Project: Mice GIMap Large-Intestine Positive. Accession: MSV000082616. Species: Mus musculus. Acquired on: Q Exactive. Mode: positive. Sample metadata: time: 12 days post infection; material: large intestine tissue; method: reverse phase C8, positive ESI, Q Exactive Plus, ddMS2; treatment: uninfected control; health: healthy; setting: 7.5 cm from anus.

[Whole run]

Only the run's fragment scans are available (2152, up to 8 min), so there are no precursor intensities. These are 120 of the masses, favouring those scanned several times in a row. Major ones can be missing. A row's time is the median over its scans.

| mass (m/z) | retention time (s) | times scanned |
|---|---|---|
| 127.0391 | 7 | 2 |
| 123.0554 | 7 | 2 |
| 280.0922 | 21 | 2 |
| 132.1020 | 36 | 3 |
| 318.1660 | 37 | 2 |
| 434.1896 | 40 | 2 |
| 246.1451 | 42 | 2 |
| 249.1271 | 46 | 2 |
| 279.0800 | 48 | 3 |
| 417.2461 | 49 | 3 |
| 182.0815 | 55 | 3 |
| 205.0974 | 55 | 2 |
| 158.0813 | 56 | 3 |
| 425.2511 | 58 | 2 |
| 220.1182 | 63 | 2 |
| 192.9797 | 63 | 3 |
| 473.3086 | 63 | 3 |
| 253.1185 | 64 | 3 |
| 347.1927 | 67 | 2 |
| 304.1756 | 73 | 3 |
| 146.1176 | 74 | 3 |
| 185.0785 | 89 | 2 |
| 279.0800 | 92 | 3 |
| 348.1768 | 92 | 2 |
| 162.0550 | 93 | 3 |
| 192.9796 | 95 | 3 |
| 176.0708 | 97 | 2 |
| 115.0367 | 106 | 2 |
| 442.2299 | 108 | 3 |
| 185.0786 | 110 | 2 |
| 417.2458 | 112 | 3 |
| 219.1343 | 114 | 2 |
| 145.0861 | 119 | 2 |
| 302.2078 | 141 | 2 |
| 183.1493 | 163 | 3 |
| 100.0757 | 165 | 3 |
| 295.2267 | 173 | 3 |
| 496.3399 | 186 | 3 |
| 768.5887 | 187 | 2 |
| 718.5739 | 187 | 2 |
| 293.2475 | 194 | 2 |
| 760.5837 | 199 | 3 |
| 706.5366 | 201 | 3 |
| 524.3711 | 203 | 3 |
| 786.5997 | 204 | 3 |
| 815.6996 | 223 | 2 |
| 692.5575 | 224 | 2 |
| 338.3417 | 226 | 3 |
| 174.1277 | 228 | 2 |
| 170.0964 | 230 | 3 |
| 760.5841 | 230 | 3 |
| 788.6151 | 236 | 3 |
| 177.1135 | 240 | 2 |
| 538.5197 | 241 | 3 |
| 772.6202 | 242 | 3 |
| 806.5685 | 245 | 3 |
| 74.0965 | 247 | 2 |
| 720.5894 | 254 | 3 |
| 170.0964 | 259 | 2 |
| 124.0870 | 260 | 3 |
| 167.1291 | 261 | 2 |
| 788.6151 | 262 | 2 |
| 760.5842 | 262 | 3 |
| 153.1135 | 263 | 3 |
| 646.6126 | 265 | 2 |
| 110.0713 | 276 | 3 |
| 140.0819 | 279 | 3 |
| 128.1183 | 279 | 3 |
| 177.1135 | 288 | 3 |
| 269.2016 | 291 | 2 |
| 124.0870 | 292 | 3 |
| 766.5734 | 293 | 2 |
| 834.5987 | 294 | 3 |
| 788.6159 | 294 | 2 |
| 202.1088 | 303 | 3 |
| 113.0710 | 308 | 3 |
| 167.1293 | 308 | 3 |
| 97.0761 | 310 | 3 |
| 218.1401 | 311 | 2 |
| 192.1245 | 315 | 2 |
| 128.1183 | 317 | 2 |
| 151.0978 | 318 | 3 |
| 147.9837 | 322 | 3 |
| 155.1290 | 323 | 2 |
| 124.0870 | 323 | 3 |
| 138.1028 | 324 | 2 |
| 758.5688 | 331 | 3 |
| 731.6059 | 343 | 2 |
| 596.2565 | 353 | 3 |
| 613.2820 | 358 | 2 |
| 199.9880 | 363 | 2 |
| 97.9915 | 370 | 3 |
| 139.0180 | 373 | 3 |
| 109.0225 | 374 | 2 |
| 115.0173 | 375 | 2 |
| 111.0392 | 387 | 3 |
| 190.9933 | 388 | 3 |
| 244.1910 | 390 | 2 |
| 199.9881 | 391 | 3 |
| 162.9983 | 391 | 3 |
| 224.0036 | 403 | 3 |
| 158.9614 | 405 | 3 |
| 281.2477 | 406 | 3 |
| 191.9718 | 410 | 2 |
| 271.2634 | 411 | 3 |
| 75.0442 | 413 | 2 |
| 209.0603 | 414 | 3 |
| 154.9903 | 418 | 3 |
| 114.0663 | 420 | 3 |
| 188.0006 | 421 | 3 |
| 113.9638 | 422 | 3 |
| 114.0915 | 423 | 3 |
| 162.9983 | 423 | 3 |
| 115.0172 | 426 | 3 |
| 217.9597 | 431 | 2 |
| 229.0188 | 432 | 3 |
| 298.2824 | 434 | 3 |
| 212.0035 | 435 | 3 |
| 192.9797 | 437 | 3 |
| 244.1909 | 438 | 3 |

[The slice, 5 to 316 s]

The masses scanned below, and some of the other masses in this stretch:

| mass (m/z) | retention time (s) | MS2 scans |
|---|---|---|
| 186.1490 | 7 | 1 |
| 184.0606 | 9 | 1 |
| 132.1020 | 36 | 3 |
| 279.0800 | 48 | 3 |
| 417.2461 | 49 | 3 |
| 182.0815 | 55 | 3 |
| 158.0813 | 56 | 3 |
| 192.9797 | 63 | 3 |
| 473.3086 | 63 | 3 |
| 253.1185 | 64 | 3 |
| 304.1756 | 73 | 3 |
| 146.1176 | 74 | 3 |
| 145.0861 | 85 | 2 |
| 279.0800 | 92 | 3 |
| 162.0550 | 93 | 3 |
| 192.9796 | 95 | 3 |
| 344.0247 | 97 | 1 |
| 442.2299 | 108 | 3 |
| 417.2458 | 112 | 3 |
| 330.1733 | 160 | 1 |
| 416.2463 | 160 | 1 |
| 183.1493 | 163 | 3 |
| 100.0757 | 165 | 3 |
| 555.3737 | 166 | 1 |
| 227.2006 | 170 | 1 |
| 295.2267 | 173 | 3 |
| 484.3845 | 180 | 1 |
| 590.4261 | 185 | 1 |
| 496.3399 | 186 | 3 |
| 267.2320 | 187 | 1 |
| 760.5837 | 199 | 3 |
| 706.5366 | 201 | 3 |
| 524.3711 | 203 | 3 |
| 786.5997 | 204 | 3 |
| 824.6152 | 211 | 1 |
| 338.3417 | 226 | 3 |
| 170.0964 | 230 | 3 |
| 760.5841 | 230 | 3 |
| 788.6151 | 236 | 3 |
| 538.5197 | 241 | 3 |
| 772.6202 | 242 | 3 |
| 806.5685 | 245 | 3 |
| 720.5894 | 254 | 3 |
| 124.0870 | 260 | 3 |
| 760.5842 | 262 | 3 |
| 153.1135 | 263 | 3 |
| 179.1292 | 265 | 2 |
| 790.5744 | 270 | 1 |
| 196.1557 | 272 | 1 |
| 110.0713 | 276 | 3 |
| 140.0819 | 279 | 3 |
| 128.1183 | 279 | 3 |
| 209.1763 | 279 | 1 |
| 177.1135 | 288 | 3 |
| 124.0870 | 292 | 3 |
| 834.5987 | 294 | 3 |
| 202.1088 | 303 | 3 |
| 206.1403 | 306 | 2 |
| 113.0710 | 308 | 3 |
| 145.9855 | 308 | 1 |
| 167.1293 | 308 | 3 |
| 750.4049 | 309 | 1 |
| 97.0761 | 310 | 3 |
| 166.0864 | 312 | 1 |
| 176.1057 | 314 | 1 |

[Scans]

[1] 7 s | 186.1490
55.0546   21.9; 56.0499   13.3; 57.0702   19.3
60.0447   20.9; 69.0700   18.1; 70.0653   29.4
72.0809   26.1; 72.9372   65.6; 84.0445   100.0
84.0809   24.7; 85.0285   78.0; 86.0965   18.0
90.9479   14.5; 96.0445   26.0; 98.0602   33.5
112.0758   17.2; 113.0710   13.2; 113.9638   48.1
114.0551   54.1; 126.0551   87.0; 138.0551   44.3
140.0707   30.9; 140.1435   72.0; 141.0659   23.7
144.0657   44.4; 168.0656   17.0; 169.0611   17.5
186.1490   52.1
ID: The ion is C10H20NO2+.
Peak assignments: 55.0546 C4H7+ | 56.0499 C3H6N+ | 57.0702 C4H9+ | 60.0447 C2H6NO+ | 69.0700 C5H9+ | 70.0653 C4H8N+ | 72.0809 C4H10N+ | 84.0445 C4H6NO+ | 84.0809 C5H10N+ | 85.0285 C4H5O2+ | 86.0965 C5H12N+ | 96.0445 C5H6NO+ | 98.0602 C5H8NO+ loss of C5H12O | 112.0758 C6H10NO+ loss of C4H10O | 114.0551 C5H8NO2+ loss of C5H12 | 140.1435 C9H18N+ loss of CH2O2 | 186.1490 C10H20NO2+ (precursor)

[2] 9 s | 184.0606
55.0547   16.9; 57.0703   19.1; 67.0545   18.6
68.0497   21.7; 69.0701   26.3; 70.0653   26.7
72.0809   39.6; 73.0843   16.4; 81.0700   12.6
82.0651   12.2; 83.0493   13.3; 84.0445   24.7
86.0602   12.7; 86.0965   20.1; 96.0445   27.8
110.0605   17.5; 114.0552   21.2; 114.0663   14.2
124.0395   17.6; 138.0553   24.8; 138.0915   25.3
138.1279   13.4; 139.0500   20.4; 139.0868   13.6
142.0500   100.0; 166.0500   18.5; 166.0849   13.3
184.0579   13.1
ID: The ion is C8H10NO4+.
Structure candidates for C8H9NO4 [M+H]+, most likely first: 7% 2-(N-vinylacetamide)-4-hydroxymethyl-3-ene-butyrolactone, CC(=O)NC=C1C=C(CO)OC1=O | 4% CC=C1OC2CC(=O)N2C1C(=O)O | 4% CC(=O)NC1=CC(O)C2OC2C1=O | 85% something else
Peak assignments: 55.0547 C4H7+ | 67.0545 C5H7+ | 68.0497 C4H6N+ | 69.0701 C5H9+ | 70.0653 C4H8N+ | 81.0700 C6H9+ | 82.0651 C5H8N+ | 83.0493 C5H7O+ | 84.0445 C4H6NO+ | 86.0602 C4H8NO+ loss of C4H2O3 | 96.0445 C5H6NO+ loss of C3H4O3 | 110.0605 C6H8NO+ loss of C2H2O3 | 114.0552 C5H8NO2+ loss of C3H2O2 | 124.0395 C6H6NO2+ loss of C2H4O2 | 138.0553 C7H8NO2+ loss of CH2O2 | 142.0500 C6H8NO3+ loss of C2H2O | 166.0500 C8H8NO3+ loss of H2O

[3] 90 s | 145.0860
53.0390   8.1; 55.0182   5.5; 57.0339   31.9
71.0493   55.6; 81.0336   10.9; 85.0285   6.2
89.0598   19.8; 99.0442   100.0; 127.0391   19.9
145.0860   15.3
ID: Ion C7H13O3+, likely [M+H]+ of C7H12O3; structure open.
Peak assignments: 53.0390 C4H5+ loss of C3H8O3 | 55.0182 C3H3O+ loss of C4H10O2 | 57.0339 C3H5O+ loss of C4H8O2 | 71.0493 C4H7O+ loss of C3H6O2 | 81.0336 C5H5O+ | 85.0285 C4H5O2+ loss of C3H8O | 89.0598 C4H9O2+ loss of C3H4O | 99.0442 C5H7O2+ loss of C2H6O | 145.0860 C7H13O3+ (precursor)

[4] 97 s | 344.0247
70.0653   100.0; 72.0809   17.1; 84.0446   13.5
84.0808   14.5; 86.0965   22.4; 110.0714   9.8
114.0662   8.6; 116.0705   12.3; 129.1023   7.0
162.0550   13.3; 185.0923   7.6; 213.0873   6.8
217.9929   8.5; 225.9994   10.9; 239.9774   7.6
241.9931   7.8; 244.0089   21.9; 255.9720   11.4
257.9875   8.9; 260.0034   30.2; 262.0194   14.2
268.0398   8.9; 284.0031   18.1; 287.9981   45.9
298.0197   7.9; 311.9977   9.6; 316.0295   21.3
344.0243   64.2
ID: Formula only (level 4): ion C12H10NO11+; adduct uncertain.
Peak assignments: 84.0446 C4H6NO+ | 217.9929 C6H4NO8+ | 244.0089 C8H6NO8+ | 260.0034 C8H6NO9+ loss of C4H4O2 | 262.0194 C8H8NO9+ loss of C4H2O2 | 284.0031 C10H6NO9+ loss of C2H4O2 | 287.9981 C9H6NO10+ loss of C3H4O | 298.0197 C11H8NO9+ loss of CH2O2 | 311.9977 C11H6NO10+ loss of CH4O | 316.0295 C11H10NO10+ loss of CO | 344.0243 C12H10NO11+ (precursor)

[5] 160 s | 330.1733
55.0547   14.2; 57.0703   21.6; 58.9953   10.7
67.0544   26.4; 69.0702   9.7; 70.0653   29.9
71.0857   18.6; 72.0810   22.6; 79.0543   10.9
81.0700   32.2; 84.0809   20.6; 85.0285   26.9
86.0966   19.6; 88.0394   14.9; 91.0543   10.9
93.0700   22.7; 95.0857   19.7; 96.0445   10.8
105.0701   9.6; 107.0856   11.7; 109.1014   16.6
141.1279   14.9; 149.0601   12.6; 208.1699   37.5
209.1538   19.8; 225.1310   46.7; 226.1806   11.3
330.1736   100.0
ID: The ion is C16H28NO4S+.
Peak assignments: 55.0547 C4H7+ | 57.0703 C4H9+ | 58.9953 C2H3S+ | 67.0544 C5H7+ | 69.0702 C5H9+ | 70.0653 C4H8N+ | 71.0857 C5H11+ | 72.0810 C4H10N+ | 79.0543 C6H7+ | 81.0700 C6H9+ | 84.0809 C5H10N+ | 85.0285 C4H5O2+ | 86.0966 C5H12N+ | 88.0394 C3H6NO2+ | 91.0543 C7H7+ | 93.0700 C7H9+ | 95.0857 C7H11+ | 96.0445 C5H6NO+ | 105.0701 C8H9+ | 107.0856 C8H11+ | 109.1014 C8H13+ | 141.1279 C9H17O+ | 149.0601 C9H9O2+ | 208.1699 C13H22NO+ | 209.1538 C13H21O2+ | 225.1310 C13H21OS+ | 226.1806 C13H24NO2+ | 330.1736 C16H28NO4S+ (precursor)

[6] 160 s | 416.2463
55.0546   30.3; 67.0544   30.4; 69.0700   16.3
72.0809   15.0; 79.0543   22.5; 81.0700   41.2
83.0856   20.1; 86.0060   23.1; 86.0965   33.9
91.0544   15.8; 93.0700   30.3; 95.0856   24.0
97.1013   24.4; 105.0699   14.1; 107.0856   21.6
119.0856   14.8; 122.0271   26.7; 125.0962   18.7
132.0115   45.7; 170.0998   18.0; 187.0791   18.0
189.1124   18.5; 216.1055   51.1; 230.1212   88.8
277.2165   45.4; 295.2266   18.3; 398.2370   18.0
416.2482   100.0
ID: Best ion formula, uncertain: C21H38NO5S+.
Structure candidates for C21H37NO5S [M+H]+, most likely first: 11% CCCCCC=CC(CC(=O)CCCCCCCC(=O)O)SCC(N)C(=O)O (in silico) | 89% something else
Peak assignments: 55.0546 C4H7+ | 67.0544 C5H7+ | 69.0700 C5H9+ | 72.0809 C4H10N+ | 79.0543 C6H7+ | 81.0700 C6H9+ | 83.0856 C6H11+ | 86.0060 C3H4NS+ | 86.0965 C5H12N+ | 91.0544 C7H7+ | 93.0700 C7H9+ | 95.0856 C7H11+ | 97.1013 C7H13+ | 105.0699 C8H9+ | 107.0856 C8H11+ | 119.0856 C9H11+ | 122.0271 C3H8NO2S+ | 125.0962 C8H13O+ | 132.0115 C4H6NO2S+ | 170.0998 C9H16NS+ | 187.0791 C9H15O2S+ | 189.1124 C9H17O4+ | 216.1055 C10H18NO2S+ | 230.1212 C11H20NO2S+ | 277.2165 C18H29O2+ | 295.2266 C18H31O3+ | 398.2370 C21H36NO4S+ loss of H2O | 416.2482 C21H38NO5S+ (precursor)

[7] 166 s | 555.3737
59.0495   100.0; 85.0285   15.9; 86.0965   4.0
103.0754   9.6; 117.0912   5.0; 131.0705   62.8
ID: The ion is C27H55O11+.
Peak assignments: 59.0495 C3H7O+ | 85.0285 C4H5O2+ | 103.0754 C5H11O2+ | 117.0912 C6H13O2+ | 131.0705 C6H11O3+

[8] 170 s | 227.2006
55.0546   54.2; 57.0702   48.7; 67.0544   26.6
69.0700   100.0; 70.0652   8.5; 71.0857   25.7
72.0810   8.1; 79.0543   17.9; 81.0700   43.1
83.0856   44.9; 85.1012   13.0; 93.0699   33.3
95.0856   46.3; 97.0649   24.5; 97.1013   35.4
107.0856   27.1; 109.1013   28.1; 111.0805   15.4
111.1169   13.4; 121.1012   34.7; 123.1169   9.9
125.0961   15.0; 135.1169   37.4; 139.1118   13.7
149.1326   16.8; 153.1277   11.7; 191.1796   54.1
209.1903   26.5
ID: The ion is C14H27O2+.
Peak assignments: 55.0546 C4H7+ | 57.0702 C4H9+ | 67.0544 C5H7+ | 69.0700 C5H9+ | 71.0857 C5H11+ | 79.0543 C6H7+ | 81.0700 C6H9+ | 83.0856 C6H11+ | 85.1012 C6H13+ | 93.0699 C7H9+ | 95.0856 C7H11+ | 97.0649 C6H9O+ | 97.1013 C7H13+ | 107.0856 C8H11+ | 109.1013 C8H13+ | 111.0805 C7H11O+ | 111.1169 C8H15+ | 121.1012 C9H13+ | 123.1169 C9H15+ | 125.0961 C8H13O+ | 139.1118 C9H15O+ loss of C5H12O | 149.1326 C11H17+ | 153.1277 C10H17O+ loss of C4H10O | 191.1796 C14H23+ loss of 2 H2O | 209.1903 C14H25O+ loss of H2O

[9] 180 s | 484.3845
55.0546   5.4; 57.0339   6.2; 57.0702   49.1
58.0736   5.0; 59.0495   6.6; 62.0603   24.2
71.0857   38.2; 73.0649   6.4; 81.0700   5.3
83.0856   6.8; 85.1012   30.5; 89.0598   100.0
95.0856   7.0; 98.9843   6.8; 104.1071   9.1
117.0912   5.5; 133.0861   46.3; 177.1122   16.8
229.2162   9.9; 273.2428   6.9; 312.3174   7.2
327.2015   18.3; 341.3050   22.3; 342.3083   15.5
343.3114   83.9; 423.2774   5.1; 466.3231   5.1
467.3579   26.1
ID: The ion is C24H54NO8+.
Peak assignments: 55.0546 C4H7+ | 57.0339 C3H5O+ | 57.0702 C4H9+ | 59.0495 C3H7O+ | 71.0857 C5H11+ | 73.0649 C4H9O+ | 81.0700 C6H9+ | 83.0856 C6H11+ | 85.1012 C6H13+ | 89.0598 C4H9O2+ | 95.0856 C7H11+ | 117.0912 C6H13O2+ | 133.0861 C6H13O3+ | 177.1122 C8H17O4+ | 229.2162 C14H29O2+ | 327.2015 C14H31O8+ | 341.3050 C21H41O3+ | 467.3579 C24H51O8+ loss of NH3

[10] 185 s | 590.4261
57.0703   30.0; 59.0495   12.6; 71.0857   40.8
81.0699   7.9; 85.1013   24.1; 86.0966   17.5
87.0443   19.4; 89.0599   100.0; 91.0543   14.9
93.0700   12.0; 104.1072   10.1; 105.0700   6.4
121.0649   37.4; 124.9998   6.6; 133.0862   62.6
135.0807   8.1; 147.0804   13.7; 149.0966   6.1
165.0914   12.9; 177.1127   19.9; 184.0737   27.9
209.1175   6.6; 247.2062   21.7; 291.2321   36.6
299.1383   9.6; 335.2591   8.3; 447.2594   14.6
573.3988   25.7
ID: The ion is C31H60NO9+. Class: Phenol ethers.
Peak assignments: 57.0703 C4H9+ | 59.0495 C3H7O+ | 71.0857 C5H11+ | 81.0699 C6H9+ | 85.1013 C6H13+ | 87.0443 C4H7O2+ | 91.0543 C7H7+ | 93.0700 C7H9+ | 105.0700 C8H9+ | 121.0649 C8H9O+ | 135.0807 C9H11O+ | 147.0804 C10H11O+ | 149.0966 C10H13O+ | 165.0914 C10H13O2+ | 209.1175 C12H17O3+ | 247.2062 C17H27O+ | 291.2321 C19H31O2+ | 447.2594 C22H39O9+ | 573.3988 C31H57O9+ loss of NH3

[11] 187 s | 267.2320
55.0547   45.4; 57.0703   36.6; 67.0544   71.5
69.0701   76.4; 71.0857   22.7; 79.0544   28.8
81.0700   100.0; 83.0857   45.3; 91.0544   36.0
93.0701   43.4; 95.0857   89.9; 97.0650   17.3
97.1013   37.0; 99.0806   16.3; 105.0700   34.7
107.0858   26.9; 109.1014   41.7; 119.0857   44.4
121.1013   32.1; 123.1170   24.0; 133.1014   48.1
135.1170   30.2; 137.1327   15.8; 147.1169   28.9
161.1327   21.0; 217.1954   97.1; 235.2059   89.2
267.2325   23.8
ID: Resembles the [M+H-H2O]+ spectrum of FA 18:1;O methyl ester (m/z 295.2632); the precursor differs by -C2H4. That gives C17H31O2+. The scaffold is a hypothesis.
Peak assignments: 55.0547 C4H7+ | 57.0703 C4H9+ | 67.0544 C5H7+ | 69.0701 C5H9+ | 71.0857 C5H11+ | 79.0544 C6H7+ | 81.0700 C6H9+ | 83.0857 C6H11+ | 91.0544 C7H7+ | 93.0701 C7H9+ | 95.0857 C7H11+ | 97.0650 C6H9O+ | 97.1013 C7H13+ | 105.0700 C8H9+ | 107.0858 C8H11+ | 109.1014 C8H13+ | 119.0857 C9H11+ | 121.1013 C9H13+ | 123.1170 C9H15+ | 133.1014 C10H13+ | 135.1170 C10H15+ | 137.1327 C10H17+ | 217.1954 C16H25+ | 235.2059 C16H27O+ loss of CH4O | 267.2325 C17H31O2+ (precursor)

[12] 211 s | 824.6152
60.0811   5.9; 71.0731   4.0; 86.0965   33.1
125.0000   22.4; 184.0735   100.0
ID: The ion is C47H87NO8P+. Class: Glycerophospholipids.
Peak assignments: 60.0811 C3H10N+ | 86.0965 C5H12N+ | 125.0000 C2H6O4P+ | 184.0735 C5H15NO4P+

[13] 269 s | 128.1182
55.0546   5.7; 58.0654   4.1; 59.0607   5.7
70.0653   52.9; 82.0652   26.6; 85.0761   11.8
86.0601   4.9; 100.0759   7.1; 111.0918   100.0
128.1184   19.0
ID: Ion C6H14N3+, likely [M+H]+ of C6H13N3; structure open.
Structure candidates for C6H13N3 [M+H]+, most likely first: 23% 2-(2-methyl-4,5-dihydroimidazol-1-yl)ethanamine, CC1=NCCN1CCN | 6% (2-methyl-1,4,5,6-tetrahydropyrimidin-6-yl)methanamine, CC1=NCCC(CN)N1 | 4% 2,6-dimethyl-1,4,5,6-tetrahydropyrimidin-4-amine, CC1=NC(N)CC(C)N1 | 67% something else
Peak assignments: 55.0546 C4H7+ loss of C2H7N3 | 58.0654 C3H8N+ loss of C3H6N2 | 59.0607 C2H7N2+ loss of C4H7N | 70.0653 C4H8N+ loss of C2H6N2 | 82.0652 C5H8N+ loss of CH6N2 | 85.0761 C4H9N2+ loss of C2H5N | 111.0918 C6H11N2+ loss of NH3 | 128.1184 C6H14N3+ (precursor)

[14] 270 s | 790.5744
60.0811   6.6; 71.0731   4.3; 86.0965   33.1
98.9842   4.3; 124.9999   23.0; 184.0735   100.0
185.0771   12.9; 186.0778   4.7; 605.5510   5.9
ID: ether phosphatidylcholine; PC O-38:7; C46H80NO7P; [M+H]+.
Peak assignments: 60.0811 C3H10N+ | 86.0965 C5H12N+ | 98.9842 H4O4P+ | 124.9999 C2H6O4P+ | 184.0735 C5H15NO4P+ | 605.5510 C39H73O4+

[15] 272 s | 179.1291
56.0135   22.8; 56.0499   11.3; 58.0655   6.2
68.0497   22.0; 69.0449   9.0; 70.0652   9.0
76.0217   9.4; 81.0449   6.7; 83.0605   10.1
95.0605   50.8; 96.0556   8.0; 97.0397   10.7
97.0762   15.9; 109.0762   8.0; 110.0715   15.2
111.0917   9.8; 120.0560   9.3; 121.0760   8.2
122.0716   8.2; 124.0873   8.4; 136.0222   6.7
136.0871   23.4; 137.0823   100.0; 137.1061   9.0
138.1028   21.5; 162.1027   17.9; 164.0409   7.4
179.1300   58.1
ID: The ion is C9H15N4+.
Peak assignments: 56.0499 C3H6N+ | 58.0655 C3H8N+ | 68.0497 C4H6N+ | 69.0449 C3H5N2+ | 70.0652 C4H8N+ | 81.0449 C4H5N2+ loss of C5H10N2 | 83.0605 C4H7N2+ loss of C5H8N2 | 95.0605 C5H7N2+ loss of C4H8N2 | 96.0556 C4H6N3+ loss of C5H9N | 97.0762 C5H9N2+ loss of C4H6N2 | 109.0762 C6H9N2+ loss of C3H6N2 | 110.0715 C5H8N3+ loss of C4H7N | 111.0917 C6H11N2+ loss of C3H4N2 | 120.0560 C6H6N3+ loss of C3H9N | 121.0760 C7H9N2+ loss of C2H6N2 | 122.0716 C6H8N3+ loss of C3H7N | 124.0873 C6H10N3+ loss of C3H5N | 136.0871 C7H10N3+ loss of C2H5N | 137.0823 C6H9N4+ loss of C3H6 | 138.1028 C7H12N3+ loss of C2H3N | 162.1027 C9H12N3+ loss of NH3 | 179.1300 C9H15N4+ (precursor)

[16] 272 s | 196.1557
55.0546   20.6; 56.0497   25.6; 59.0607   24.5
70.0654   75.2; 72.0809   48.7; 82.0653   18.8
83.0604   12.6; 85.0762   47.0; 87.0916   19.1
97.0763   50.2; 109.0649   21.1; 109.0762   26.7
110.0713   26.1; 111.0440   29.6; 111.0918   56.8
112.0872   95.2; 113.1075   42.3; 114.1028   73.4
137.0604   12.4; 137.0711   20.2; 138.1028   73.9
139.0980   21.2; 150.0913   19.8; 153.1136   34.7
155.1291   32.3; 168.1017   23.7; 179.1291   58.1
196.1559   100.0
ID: Best ion formula, uncertain: C9H18N5+.
Peak assignments: 55.0546 C4H7+ | 56.0497 C3H6N+ | 59.0607 C2H7N2+ | 70.0654 C4H8N+ | 72.0809 C4H10N+ | 82.0653 C5H8N+ | 83.0604 C4H7N2+ | 85.0762 C4H9N2+ | 87.0916 C4H11N2+ | 97.0763 C5H9N2+ loss of C4H9N3 | 109.0762 C6H9N2+ loss of C3H9N3 | 110.0713 C5H8N3+ loss of C4H10N2 | 111.0918 C6H11N2+ loss of C3H7N3 | 112.0872 C5H10N3+ loss of C4H8N2 | 113.1075 C6H13N2+ loss of C3H5N3 | 114.1028 C5H12N3+ loss of C4H6N2 | 138.1028 C7H12N3+ loss of C2H6N2 | 139.0980 C6H11N4+ loss of C3H7N | 153.1136 C7H13N4+ loss of C2H5N | 155.1291 C7H15N4+ loss of C2H3N | 179.1291 C9H15N4+ loss of NH3 | 196.1559 C9H18N5+ (precursor)

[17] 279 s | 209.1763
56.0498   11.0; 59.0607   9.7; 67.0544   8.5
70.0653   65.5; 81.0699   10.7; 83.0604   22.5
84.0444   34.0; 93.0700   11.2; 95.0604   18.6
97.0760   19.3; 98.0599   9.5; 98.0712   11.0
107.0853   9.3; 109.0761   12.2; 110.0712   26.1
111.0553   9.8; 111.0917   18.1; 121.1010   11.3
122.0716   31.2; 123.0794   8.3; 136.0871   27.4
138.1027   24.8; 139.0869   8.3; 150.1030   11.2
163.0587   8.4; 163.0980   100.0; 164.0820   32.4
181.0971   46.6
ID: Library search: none. No formula scored well. Mass differences fit C3H9N to 150.1030. Low-mass fragments fit 150.1030 C8H12N3+, 138.1027 C7H12N3+, 136.0871 C7H10N3+, 122.0716 C6H8N3+, 111.0917 C6H11N2+, 110.0712 C5H8N3+, 109.0761 C6H9N2+, 98.0712 C4H8N3+, 97.0760 C5H9N2+, 95.0604 C5H7N2+, 83.0604 C4H7N2+, 70.0653 C4H8N+, 59.0607 C2H7N2+, 56.0498 C3H6N+. Commonly read as 110.0712 (histidine immonium), 70.0653 (proline immonium), though other structures fit.

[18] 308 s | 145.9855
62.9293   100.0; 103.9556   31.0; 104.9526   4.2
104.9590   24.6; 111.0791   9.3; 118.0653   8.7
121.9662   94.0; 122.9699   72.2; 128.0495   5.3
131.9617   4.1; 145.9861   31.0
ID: Likely inorganic or metal-containing ion.

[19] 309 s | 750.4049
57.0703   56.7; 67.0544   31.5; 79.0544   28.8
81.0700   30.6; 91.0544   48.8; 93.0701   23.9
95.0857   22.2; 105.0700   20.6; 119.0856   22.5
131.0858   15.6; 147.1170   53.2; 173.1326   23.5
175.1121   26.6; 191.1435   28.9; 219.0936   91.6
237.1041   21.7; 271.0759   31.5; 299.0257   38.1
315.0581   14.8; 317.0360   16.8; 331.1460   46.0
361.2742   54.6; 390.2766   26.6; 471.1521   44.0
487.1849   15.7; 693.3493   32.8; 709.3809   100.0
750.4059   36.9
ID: Best ion formula, uncertain: C39H60NO13+. This spectrum alone may not be enough to confirm it.
Peak assignments: 57.0703 C4H9+ | 67.0544 C5H7+ | 79.0544 C6H7+ | 81.0700 C6H9+ | 91.0544 C7H7+ | 93.0701 C7H9+ | 95.0857 C7H11+ | 105.0700 C8H9+ | 119.0856 C9H11+ | 131.0858 C10H11+ | 147.1170 C11H15+ | 173.1326 C13H17+ | 175.1121 C12H15O+ | 191.1435 C13H19O+ | 271.0759 C19H11O2+ | 299.0257 C8H11O12+ | 315.0581 C12H13NO9+• | 317.0360 C8H13O13+ | 361.2742 C23H37O3+ | 390.2766 C24H38O4+• | 487.1849 C25H29NO9+• | 693.3493 C36H53O13+ loss of C3H7N | 709.3809 C37H57O13+ loss of C2H3N | 750.4059 C39H60NO13+ (precursor)

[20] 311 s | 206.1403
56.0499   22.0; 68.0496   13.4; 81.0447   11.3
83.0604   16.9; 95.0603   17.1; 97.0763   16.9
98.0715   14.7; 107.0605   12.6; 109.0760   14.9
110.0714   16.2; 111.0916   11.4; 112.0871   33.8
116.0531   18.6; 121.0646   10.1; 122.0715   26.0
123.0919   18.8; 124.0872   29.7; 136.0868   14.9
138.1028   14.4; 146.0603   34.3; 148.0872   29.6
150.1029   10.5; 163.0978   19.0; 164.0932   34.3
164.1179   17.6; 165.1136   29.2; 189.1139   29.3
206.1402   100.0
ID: Best ion formula, uncertain: C10H16N5+.
Peak assignments: 56.0499 C3H6N+ | 68.0496 C4H6N+ | 81.0447 C4H5N2+ | 83.0604 C4H7N2+ | 95.0603 C5H7N2+ | 97.0763 C5H9N2+ | 98.0715 C4H8N3+ | 107.0605 C6H7N2+ loss of C4H9N3 | 109.0760 C6H9N2+ loss of C4H7N3 | 110.0714 C5H8N3+ loss of C5H8N2 | 111.0916 C6H11N2+ loss of C4H5N3 | 112.0871 C5H10N3+ loss of C5H6N2 | 122.0715 C6H8N3+ loss of C4H8N2 | 123.0919 C7H11N2+ loss of C3H5N3 | 124.0872 C6H10N3+ loss of C4H6N2 | 136.0868 C7H10N3+ loss of C3H6N2 | 138.1028 C7H12N3+ loss of C3H4N2 | 148.0872 C8H10N3+ loss of C2H6N2 | 150.1029 C8H12N3+ loss of C2H4N2 | 163.0978 C8H11N4+ loss of C2H5N | 164.0932 C7H10N5+ loss of C3H6 | 164.1179 C9H14N3+ loss of CH2N2 | 165.1136 C8H13N4+ loss of C2H3N | 189.1139 C10H13N4+ loss of NH3 | 206.1402 C10H16N5+ (precursor)

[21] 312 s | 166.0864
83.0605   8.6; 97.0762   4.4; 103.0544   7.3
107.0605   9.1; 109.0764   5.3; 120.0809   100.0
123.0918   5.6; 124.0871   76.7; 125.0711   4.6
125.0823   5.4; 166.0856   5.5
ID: [M+H]+ of C9H11NO2, probably Phenylalanine, NC(Cc1ccccc1)C(=O)O. Class: Carboxylic acids and derivatives.
Structure candidates for C9H11NO2 [M+H]+, most likely first: 88% Phenylalanine, NC(Cc1ccccc1)C(=O)O | 12% something else
Peak assignments: 103.0544 C8H7+ loss of CH5NO2 | 120.0809 C8H10N+ phenylalanine immonium | 166.0856 C9H12NO2+ (precursor)

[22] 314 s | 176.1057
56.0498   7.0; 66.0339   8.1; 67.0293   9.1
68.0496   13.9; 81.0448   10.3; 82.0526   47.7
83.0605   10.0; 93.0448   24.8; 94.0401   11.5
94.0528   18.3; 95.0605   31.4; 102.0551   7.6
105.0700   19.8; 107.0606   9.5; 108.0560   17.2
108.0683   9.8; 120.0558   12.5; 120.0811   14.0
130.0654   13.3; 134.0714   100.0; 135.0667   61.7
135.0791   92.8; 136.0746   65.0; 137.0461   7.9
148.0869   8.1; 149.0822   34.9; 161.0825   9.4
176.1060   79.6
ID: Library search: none. No formula scored well. Low-mass fragments fit 161.0825 C8H9N4+, 149.0822 C7H9N4+, 148.0869 C8H10N3+, 135.0667 C6H7N4+, 134.0714 C7H8N3+, 130.0654 C9H8N+, 120.0811 C8H10N+, 120.0558 C6H6N3+, 108.0560 C5H6N3+, 107.0606 C6H7N2+, 105.0700 C8H9+, 68.0496 C4H6N+, 66.0339 C4H4N+, 56.0498 C3H6N+.

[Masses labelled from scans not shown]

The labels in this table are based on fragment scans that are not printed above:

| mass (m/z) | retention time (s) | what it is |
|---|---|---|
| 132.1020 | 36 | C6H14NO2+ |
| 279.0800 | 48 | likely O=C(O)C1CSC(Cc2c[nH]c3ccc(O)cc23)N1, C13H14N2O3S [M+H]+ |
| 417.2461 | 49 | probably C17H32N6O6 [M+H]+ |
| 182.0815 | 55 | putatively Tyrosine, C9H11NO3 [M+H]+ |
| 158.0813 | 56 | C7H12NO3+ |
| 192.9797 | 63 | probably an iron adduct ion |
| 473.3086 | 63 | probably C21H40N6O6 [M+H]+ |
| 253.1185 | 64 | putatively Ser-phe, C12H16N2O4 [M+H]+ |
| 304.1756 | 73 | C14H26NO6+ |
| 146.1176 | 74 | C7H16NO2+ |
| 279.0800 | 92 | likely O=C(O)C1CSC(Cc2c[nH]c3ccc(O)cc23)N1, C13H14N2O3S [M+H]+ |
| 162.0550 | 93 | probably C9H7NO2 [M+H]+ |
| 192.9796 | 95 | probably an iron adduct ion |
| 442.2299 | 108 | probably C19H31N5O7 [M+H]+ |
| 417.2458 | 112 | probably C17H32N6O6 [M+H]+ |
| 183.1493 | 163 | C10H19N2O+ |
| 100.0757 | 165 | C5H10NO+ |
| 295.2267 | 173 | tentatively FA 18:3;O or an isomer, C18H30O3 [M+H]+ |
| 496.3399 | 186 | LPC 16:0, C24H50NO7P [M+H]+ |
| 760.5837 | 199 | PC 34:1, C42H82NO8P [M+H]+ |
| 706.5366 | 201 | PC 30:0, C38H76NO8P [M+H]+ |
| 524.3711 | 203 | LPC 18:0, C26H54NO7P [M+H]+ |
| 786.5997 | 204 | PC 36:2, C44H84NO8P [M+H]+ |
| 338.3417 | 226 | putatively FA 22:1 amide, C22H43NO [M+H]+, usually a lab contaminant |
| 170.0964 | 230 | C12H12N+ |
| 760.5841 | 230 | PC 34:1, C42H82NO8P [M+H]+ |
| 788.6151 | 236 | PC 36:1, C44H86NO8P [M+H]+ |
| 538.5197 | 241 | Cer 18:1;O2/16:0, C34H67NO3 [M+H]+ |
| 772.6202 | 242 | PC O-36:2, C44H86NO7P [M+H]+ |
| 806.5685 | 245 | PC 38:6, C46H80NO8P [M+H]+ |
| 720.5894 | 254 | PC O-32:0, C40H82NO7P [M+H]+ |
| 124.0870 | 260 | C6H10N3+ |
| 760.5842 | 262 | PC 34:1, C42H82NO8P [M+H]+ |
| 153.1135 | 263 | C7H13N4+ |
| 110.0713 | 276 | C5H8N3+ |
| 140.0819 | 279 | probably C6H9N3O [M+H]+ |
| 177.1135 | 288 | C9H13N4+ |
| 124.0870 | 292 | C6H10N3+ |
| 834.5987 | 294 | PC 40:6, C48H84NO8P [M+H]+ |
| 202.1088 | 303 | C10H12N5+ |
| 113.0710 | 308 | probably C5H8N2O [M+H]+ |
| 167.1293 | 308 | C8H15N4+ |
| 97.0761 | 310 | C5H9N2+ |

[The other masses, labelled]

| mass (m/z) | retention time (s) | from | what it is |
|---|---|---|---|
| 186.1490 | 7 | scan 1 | C10H20NO2+ |
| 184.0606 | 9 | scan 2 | C8H10NO4+ |
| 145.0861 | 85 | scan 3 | probably C7H12O3 [M+H]+ |
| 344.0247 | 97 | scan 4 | C12H10NO11+ |
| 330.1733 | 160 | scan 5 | C16H28NO4S+ |
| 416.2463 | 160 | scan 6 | tentatively C21H38NO5S+ |
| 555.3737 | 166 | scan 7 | C27H55O11+ |
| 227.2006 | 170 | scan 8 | C14H27O2+ |
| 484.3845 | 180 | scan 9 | C24H54NO8+ |
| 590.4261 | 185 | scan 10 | C31H60NO9+ |
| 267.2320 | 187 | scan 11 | C17H31O2+ |
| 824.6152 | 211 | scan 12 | C47H87NO8P+ |
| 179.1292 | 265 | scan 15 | C9H15N4+ |
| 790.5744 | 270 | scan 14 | PC O-38:7, C46H80NO7P [M+H]+ |
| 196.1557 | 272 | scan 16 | tentatively C9H18N5+ |
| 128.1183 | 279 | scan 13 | probably C6H13N3 [M+H]+ |
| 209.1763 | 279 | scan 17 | not assigned |
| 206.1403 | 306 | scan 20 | tentatively C10H16N5+ |
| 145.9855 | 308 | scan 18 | probably an inorganic or metal-containing ion |
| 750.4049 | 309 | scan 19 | tentatively C39H60NO13+ |
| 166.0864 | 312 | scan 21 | likely Phenylalanine, C9H11NO2 [M+H]+ |
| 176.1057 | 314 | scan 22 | not assigned |